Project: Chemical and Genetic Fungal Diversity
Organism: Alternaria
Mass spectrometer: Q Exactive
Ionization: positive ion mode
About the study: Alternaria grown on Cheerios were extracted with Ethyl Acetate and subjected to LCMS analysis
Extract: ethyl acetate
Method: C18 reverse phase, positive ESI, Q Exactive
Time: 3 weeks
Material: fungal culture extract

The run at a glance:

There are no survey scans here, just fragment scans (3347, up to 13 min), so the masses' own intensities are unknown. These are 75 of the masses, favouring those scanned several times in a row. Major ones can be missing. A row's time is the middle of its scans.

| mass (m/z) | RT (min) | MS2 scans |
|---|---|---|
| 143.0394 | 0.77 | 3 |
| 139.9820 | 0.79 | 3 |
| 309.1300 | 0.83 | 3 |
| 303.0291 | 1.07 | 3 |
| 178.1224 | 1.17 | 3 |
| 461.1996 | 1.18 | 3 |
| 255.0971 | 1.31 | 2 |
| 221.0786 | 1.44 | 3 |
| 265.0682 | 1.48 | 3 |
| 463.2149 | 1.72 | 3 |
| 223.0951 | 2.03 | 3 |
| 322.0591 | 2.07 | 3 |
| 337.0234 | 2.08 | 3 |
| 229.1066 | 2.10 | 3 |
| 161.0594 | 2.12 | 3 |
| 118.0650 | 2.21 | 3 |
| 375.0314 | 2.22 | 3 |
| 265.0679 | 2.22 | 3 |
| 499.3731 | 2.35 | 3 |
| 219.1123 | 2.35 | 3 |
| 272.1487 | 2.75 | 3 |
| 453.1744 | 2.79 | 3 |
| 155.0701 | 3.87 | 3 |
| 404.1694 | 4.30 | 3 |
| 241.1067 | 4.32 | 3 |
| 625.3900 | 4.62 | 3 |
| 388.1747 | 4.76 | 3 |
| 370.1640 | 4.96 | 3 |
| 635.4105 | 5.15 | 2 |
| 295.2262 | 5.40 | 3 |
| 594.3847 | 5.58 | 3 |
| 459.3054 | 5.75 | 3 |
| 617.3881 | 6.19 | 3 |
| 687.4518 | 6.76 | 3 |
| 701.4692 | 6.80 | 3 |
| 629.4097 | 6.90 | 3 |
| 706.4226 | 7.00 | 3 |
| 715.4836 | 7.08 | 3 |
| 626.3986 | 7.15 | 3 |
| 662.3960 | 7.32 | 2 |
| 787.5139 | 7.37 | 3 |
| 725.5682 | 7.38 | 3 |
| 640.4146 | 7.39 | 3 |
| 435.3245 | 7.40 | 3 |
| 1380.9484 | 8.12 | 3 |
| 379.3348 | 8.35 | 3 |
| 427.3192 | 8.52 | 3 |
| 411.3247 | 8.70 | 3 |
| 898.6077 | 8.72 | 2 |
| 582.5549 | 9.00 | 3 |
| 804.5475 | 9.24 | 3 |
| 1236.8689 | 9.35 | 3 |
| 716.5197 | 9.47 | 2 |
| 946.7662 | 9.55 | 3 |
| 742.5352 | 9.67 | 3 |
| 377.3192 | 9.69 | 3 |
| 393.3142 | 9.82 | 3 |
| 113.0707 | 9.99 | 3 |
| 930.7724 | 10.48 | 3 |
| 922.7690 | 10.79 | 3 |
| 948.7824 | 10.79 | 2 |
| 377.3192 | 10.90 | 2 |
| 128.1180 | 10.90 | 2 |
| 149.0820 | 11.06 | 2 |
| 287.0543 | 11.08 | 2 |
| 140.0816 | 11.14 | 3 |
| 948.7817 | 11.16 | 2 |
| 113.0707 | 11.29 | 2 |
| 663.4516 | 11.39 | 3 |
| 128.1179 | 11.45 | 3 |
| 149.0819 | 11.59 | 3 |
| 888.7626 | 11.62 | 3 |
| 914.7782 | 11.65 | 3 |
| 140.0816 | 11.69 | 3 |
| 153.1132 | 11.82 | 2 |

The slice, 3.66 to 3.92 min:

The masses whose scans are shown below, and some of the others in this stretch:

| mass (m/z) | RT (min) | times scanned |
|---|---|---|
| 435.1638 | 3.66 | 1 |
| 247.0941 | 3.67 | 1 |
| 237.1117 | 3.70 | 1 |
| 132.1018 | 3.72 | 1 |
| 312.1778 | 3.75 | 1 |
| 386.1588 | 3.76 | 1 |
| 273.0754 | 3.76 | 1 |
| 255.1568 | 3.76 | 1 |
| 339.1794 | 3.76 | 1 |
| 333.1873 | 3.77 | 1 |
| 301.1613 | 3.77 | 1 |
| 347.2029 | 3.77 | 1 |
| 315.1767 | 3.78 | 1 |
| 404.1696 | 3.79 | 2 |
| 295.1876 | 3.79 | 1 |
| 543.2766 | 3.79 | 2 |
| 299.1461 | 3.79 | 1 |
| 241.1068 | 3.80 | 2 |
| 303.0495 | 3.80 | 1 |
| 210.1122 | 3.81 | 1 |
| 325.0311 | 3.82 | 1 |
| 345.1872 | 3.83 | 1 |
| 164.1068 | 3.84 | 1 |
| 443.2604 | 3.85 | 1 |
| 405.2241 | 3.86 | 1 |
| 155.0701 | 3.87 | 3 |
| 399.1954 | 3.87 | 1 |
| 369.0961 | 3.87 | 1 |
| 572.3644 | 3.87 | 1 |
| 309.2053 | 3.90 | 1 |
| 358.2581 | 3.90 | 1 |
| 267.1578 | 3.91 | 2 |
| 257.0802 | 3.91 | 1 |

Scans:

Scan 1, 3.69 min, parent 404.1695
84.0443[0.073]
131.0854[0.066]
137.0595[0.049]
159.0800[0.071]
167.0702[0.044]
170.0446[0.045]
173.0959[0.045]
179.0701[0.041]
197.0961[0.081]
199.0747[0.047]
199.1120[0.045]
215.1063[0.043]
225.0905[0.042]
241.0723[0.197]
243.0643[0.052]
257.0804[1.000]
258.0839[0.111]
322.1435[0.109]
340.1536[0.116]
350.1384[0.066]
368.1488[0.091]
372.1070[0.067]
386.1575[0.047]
Ion C21H26NO7+, likely [M+H]+ of C21H25NO7; structure open.
Peak assignments:
  84.0443: C4H6NO+
  131.0854: C10H11+
  137.0595: C8H9O2+
  159.0800: C11H11O+
  167.0702: C9H11O3+
  170.0446: C7H8NO4+
  173.0959: C12H13O+
  179.0701: C10H11O3+
  197.0961: C14H13O+
  199.0747: C13H11O2+
  199.1120: C14H15O+
  215.1063: C14H15O2+
  225.0905: C15H13O2+
  241.0723: C14H11NO3+•
  243.0643: C14H11O4+
  257.0804: C15H13O4+
  322.1435: C20H20NO3+
  340.1536: C20H22NO4+
  350.1384: C21H20NO4+
  368.1488: C21H22NO5+
  386.1575: C21H24NO6+

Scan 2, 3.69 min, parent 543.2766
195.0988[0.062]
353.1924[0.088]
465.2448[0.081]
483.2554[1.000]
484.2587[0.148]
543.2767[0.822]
Ion C25H44NaO11+, likely [M+Na]+ of C25H44O11; structure open. Likely class: Prenol lipids.
Peak assignments:
  195.0988: C9H16NaO3+
  353.1924: C17H30NaO6+
  465.2448: C23H38NaO8+
  483.2554: C23H40NaO9+
  543.2767: C25H44NaO11+ precursor

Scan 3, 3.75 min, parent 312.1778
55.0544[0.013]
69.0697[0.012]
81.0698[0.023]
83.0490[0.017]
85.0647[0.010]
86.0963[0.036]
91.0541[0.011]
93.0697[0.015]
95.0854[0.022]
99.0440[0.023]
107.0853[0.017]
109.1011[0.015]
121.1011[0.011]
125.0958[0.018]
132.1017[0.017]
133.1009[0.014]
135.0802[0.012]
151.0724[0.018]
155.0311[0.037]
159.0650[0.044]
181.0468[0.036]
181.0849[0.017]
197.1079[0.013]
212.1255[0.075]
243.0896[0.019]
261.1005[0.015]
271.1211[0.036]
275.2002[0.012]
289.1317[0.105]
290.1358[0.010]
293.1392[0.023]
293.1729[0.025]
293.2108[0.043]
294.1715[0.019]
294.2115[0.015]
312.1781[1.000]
Best ion formula, uncertain: C14H27NNaO5+. Another ion of the same compound would help confirm this.
Peak assignments:
  55.0544: C4H7+
  69.0697: C5H9+
  81.0698: C6H9+
  83.0490: C5H7O+
  85.0647: C5H9O+
  86.0963: C5H12N+
  91.0541: C7H7+
  93.0697: C7H9+
  95.0854: C7H11+
  99.0440: C5H7O2+
  107.0853: C8H11+
  109.1011: C8H13+
  121.1011: C9H13+
  125.0958: C8H13O+
  132.1017: C6H14NO2+
  133.1009: C10H13+
  135.0802: C9H11O+
  151.0724: C7H12NaO2+
  155.0311: C5H8NaO4+
  159.0650: C7H11O4+
  181.0468: C7H10NaO4+
  212.1255: C9H19NNaO3+
  312.1781: C14H27NNaO5+ precursor

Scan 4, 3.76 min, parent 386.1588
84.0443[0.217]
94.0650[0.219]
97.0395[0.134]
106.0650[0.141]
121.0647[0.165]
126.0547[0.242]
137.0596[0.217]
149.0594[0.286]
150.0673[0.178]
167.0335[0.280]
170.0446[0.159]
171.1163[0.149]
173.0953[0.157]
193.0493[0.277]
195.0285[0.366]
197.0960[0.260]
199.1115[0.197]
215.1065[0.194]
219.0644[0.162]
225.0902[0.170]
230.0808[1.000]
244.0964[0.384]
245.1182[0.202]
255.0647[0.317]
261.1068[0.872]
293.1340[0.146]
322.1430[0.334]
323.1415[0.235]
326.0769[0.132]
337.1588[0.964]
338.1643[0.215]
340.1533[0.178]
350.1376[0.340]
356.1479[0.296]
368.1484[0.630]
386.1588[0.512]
Ion C21H24NO6+, likely [M+H]+ of C21H23NO6; structure open.
Peak assignments:
  84.0443: C4H6NO+
  94.0650: C6H8N+
  106.0650: C7H8N+
  121.0647: C8H9O+
  126.0547: C6H8NO2+
  137.0596: C8H9O2+
  149.0594: C9H9O2+
  150.0673: C9H10O2+•
  167.0335: C8H7O4+
  170.0446: C7H8NO4+
  171.1163: C13H15+
  173.0953: C12H13O+
  193.0493: C10H9O4+
  195.0285: C9H7O5+
  197.0960: C14H13O+
  199.1115: C14H15O+
  215.1065: C14H15O2+
  219.0644: C12H11O4+
  225.0902: C15H13O2+
  230.0808: C13H12NO3+
  244.0964: C14H14NO3+
  255.0647: C15H11O4+
  322.1430: C20H20NO3+
  326.0769: C18H14O6+•
  340.1533: C20H22NO4+
  350.1376: C21H20NO4+
  356.1479: C20H22NO5+
  368.1484: C21H22NO5+
  386.1588: C21H24NO6+ precursor

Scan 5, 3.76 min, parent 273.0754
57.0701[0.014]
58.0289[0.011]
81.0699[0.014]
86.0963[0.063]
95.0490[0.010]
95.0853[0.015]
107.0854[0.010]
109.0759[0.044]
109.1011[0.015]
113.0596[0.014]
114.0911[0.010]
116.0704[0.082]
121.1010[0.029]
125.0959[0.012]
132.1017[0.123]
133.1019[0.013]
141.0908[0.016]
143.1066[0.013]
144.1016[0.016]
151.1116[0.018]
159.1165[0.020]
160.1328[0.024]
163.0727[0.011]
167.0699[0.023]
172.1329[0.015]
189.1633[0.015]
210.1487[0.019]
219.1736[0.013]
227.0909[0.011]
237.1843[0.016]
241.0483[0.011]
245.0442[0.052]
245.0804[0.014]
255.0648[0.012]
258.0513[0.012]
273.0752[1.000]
Mass differences fit CO to 245.0804, C2H4 to 245.0442. Small ions: 144.1016 C7H14NO2+, 132.1017 C6H14NO2+, 116.0704 C5H10NO2+, 114.0911 C6H12NO+, 109.0759 C6H9N2+, 95.0490 C6H7O+, 86.0963 C5H12N+, 58.0289 C2H4NO+, 57.0701 C4H9+. Commonly read as 86.0963 (leucine or isoleucine immonium), though other structures fit. Formula: undetermined. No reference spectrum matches.

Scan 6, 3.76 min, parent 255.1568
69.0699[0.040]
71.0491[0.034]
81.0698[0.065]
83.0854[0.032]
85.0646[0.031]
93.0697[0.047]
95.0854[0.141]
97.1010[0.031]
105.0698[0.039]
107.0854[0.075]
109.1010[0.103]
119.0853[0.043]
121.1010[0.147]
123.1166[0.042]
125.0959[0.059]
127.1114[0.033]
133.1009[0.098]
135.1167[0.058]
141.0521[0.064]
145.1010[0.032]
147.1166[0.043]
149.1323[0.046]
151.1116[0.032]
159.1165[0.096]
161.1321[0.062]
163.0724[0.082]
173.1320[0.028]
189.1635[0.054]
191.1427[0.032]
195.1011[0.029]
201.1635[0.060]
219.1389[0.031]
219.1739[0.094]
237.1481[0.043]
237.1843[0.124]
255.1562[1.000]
Small ions: 161.1321 C12H17+, 127.1114 C8H15O+, 97.1010 C7H13+, 85.0646 C5H9O+, 83.0854 C6H11+, 71.0491 C4H7O+, 69.0699 C5H9+. Formula: undetermined. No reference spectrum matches.

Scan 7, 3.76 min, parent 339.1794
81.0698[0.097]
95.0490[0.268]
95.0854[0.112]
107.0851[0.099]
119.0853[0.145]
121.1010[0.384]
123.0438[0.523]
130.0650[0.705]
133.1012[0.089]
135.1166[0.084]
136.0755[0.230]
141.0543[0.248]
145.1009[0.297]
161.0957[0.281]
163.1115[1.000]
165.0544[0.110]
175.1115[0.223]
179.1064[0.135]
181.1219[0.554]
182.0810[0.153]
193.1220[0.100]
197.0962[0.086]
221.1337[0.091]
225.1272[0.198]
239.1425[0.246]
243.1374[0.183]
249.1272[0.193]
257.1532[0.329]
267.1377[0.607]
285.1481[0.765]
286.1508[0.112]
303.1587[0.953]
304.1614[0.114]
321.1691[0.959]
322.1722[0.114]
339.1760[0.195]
Composition C18H27O6+; not identified further.
Peak assignments:
  81.0698: C6H9+
  95.0490: C6H7O+
  95.0854: C7H11+
  107.0851: C8H11+
  119.0853: C9H11+
  121.1010: C9H13+
  123.0438: C7H7O2+
  133.1012: C10H13+
  135.1166: C10H15+
  141.0543: C7H9O3+
  145.1009: C11H13+
  161.0957: C11H13O+
  163.1115: C11H15O+
  165.0544: C9H9O3+
  175.1115: C12H15O+
  179.1064: C11H15O2+
  181.1219: C11H17O2+
  193.1220: C12H17O2+
  225.1272: C16H17O+
  239.1425: C17H19O+
  243.1374: C16H19O2+
  249.1272: C18H17O+
  257.1532: C17H21O2+
  267.1377: C18H19O2+
  285.1481: C18H21O3+
  303.1587: C18H23O4+
  321.1691: C18H25O5+
  339.1760: C18H27O6+ precursor

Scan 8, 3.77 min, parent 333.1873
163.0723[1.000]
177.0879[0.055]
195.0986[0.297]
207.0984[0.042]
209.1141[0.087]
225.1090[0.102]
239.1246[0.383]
Ion C12H25N6O5+, likely [M+H]+ of C12H24N6O5; structure open.
Peak assignments:
  163.0723: C6H7N6+
  177.0879: C7H9N6+
  239.1246: C9H15N6O2+
Ranked candidates for C12H24N6O5 [M+H]+:
  0.47 COCN(COC)c1nc(NCO)nc(N(COC)COC)n1
  0.30 COCNc1nc(N(CO)COC)nc(N(COC)COC)n1
  0.23 something else

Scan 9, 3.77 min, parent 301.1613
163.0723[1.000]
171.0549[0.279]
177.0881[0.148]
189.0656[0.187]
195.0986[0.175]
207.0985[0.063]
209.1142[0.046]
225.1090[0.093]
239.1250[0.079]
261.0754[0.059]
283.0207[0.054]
Ion C11H21N6O4+, likely [M+H]+ of C11H20N6O4; structure open.
Peak assignments:
  163.0723: C6H7N6+
  195.0986: C7H11N6O+
  207.0985: C8H11N6O+
  209.1142: C8H13N6O+
  225.1090: C8H13N6O2+
  239.1250: C9H15N6O2+
Ranked candidates:
  0.18 COCNc1nc(N(CO)COC)nc(N(CO)COC)n1 as [M+H-H2O]+
  0.07 COCNc1nc(NC(C)=O)nc(N(COC)COC)n1 as [M+H]+
  0.06 COCN(CO)c1nc(NCO)nc(N(COC)COC)n1 as [M+H-H2O]+
  0.04 COCNc1nc(N(C)COC)nc(N(C=O)COC)n1 as [M+H]+
  0.65 something else

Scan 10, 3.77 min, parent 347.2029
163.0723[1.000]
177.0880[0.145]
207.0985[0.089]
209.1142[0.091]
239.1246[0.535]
[M+H]+ of C13H26N6O5; best candidate, uncertain: COCNc1nc(N(COC)COC)nc(N(COC)COC)n1. Likely class: Triazines.
Peak assignments:
  163.0723: C6H7N6+
  177.0880: C7H9N6+
Ranked candidates for C13H26N6O5 [M+H]+:
  0.69 COCNc1nc(N(COC)COC)nc(N(COC)COC)n1
  0.31 something else

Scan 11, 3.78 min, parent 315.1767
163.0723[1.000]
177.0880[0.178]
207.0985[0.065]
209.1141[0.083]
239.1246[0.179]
Appears at about the same time as scan 8, and the two masses fit one molecule, C12H24N6O5, as [M+H]+ there and [M+H-H2O]+ here. The ion is then C12H23N6O4+.
Peak assignments:
  163.0723: C6H7N6+
  209.1141: C8H13N6O+
  239.1246: C9H15N6O2+

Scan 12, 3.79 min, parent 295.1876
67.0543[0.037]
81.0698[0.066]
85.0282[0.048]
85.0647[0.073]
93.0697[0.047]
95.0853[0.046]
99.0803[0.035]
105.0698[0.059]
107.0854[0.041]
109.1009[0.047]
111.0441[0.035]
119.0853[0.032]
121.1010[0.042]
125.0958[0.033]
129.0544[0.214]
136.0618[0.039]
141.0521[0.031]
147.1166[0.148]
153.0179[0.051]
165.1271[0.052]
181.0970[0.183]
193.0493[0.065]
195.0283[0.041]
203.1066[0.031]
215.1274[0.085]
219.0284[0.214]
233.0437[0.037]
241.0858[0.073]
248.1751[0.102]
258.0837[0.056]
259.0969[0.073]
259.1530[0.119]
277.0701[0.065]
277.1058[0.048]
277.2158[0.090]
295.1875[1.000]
Small ions: 136.0618 C5H6N5+, 129.0544 C6H9O3+, 125.0958 C8H13O+, 109.1009 C8H13+, 99.0803 C6H11O+, 95.0853 C7H11+, 93.0697 C7H9+, 85.0647 C5H9O+, 85.0282 C4H5O2+, 81.0698 C6H9+, 67.0543 C5H7+. Commonly read as 136.0618 (protonated adenine), though other structures fit. Formula: undetermined. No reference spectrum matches.

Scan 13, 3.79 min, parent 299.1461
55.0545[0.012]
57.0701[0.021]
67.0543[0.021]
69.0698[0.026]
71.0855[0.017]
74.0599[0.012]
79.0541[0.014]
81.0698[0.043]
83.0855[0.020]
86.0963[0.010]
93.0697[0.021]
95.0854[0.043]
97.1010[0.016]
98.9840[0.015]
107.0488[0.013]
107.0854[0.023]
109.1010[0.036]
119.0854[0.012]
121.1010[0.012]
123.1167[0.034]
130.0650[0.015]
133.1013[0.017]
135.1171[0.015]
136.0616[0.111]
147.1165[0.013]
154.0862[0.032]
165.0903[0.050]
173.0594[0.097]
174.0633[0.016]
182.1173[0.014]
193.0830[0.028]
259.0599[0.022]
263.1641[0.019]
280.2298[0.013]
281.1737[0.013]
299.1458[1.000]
Best ion formula, uncertain: C13H24NaO6+. Another ion of the same compound would help confirm this.
Peak assignments:
  55.0545: C4H7+
  57.0701: C4H9+
  67.0543: C5H7+
  69.0698: C5H9+
  71.0855: C5H11+
  79.0541: C6H7+
  81.0698: C6H9+
  83.0855: C6H11+
  93.0697: C7H9+
  95.0854: C7H11+
  97.1010: C7H13+
  107.0488: C7H7O+
  107.0854: C8H11+
  109.1010: C8H13+
  119.0854: C9H11+
  121.1010: C9H13+
  123.1167: C9H15+
  133.1013: C10H13+
  135.1171: C10H15+
  147.1165: C11H15+
  165.0903: C10H13O2+
  193.0830: C9H14NaO3+
  299.1458: C13H24NaO6+ precursor

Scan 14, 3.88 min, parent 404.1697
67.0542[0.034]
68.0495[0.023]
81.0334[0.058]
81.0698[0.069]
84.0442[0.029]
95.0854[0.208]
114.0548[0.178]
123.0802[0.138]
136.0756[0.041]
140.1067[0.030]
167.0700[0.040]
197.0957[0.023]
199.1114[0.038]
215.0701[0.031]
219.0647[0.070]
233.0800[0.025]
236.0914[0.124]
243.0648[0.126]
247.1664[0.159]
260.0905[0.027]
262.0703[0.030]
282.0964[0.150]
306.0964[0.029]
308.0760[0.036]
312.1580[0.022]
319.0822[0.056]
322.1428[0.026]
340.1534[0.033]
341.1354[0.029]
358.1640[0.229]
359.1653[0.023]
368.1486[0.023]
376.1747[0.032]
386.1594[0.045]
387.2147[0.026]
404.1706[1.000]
Ion C21H26NO7+, likely [M+H]+ of C21H25NO7; structure open.
Peak assignments:
  67.0542: C5H7+
  68.0495: C4H6N+
  81.0334: C5H5O+
  81.0698: C6H9+
  84.0442: C4H6NO+
  95.0854: C7H11+
  114.0548: C5H8NO2+
  123.0802: C8H11O+
  136.0756: C8H10NO+
  140.1067: C8H14NO+
  167.0700: C9H11O3+
  197.0957: C14H13O+
  199.1114: C14H15O+
  215.0701: C13H11O3+
  219.0647: C12H11O4+
  233.0800: C13H13O4+
  236.0914: C12H14NO4+
  243.0648: C14H11O4+
  260.0905: C14H14NO4+
  262.0703: C13H12NO5+
  282.0964: C13H16NO6+
  306.0964: C15H16NO6+
  308.0760: C14H14NO7+
  312.1580: C19H22NO3+
  322.1428: C20H20NO3+
  340.1534: C20H22NO4+
  358.1640: C20H24NO5+
  368.1486: C21H22NO5+
  376.1747: C20H26NO6+
  386.1594: C21H24NO6+
  404.1706: C21H26NO7+ precursor

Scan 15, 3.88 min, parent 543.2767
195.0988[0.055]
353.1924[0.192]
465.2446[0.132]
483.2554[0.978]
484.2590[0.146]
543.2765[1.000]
Ion C25H44NaO11+, likely [M+Na]+ of C25H44O11; structure open. Likely class: Prenol lipids.
Peak assignments:
  195.0988: C9H16NaO3+
  353.1924: C17H30NaO6+
  465.2446: C23H38NaO8+
  483.2554: C23H40NaO9+
  543.2765: C25H44NaO11+ precursor

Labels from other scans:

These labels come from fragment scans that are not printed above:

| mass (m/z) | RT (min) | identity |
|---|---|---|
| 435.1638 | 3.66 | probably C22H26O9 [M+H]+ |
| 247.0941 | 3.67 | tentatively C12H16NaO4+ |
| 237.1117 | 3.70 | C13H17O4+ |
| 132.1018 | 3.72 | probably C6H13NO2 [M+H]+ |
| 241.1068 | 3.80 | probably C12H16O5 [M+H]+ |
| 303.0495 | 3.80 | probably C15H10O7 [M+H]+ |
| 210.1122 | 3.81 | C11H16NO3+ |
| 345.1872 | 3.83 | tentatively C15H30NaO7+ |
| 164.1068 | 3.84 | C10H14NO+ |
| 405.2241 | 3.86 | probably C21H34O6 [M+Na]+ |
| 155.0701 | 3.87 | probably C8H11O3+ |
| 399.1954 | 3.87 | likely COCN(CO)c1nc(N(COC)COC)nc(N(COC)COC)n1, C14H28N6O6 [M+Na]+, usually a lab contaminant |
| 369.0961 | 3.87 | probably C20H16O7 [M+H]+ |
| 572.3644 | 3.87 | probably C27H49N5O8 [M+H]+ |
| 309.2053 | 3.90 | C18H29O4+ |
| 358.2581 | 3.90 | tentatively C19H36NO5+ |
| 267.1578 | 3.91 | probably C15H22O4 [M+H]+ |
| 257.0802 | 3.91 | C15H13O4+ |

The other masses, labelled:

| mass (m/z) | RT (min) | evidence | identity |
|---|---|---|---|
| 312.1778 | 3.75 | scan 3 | tentatively C14H27NNaO5+ |
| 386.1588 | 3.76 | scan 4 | probably C21H23NO6 [M+H]+ |
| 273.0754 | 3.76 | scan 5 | unknown |
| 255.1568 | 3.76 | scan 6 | unknown |
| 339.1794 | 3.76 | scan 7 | C18H27O6+ |
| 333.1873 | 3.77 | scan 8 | probably C12H24N6O5 [M+H]+ |
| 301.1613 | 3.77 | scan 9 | probably C11H20N6O4 [M+H]+ |
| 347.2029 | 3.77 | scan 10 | tentatively COCNc1nc(N(COC)COC)nc(N(COC)COC)n1, C13H26N6O5 [M+H]+, usually a lab contaminant |
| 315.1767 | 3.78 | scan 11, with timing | probably [M+H-H2O]+ of the molecule that gives 333.1873 (C12H24N6O5) |
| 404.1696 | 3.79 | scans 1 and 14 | probably C21H25NO7 [M+H]+ |
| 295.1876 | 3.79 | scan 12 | unknown |
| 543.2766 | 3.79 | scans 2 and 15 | probably C25H44O11 [M+Na]+ |
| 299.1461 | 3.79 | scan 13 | tentatively C13H24NaO6+ |
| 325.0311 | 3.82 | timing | probably [M+Na]+ of the molecule that gives 303.0495 (C15H10O7) |
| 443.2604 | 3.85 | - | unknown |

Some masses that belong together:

- At 3.77 min, 2 masses probably come from one molecule, C12H24N6O5: 333.1873 [M+H]+ and 315.1767 [M+H-H2O]+.
- At 3.80 min, 2 masses probably come from one molecule, C15H10O7: 303.0495 [M+H]+ and 325.0311 [M+Na]+.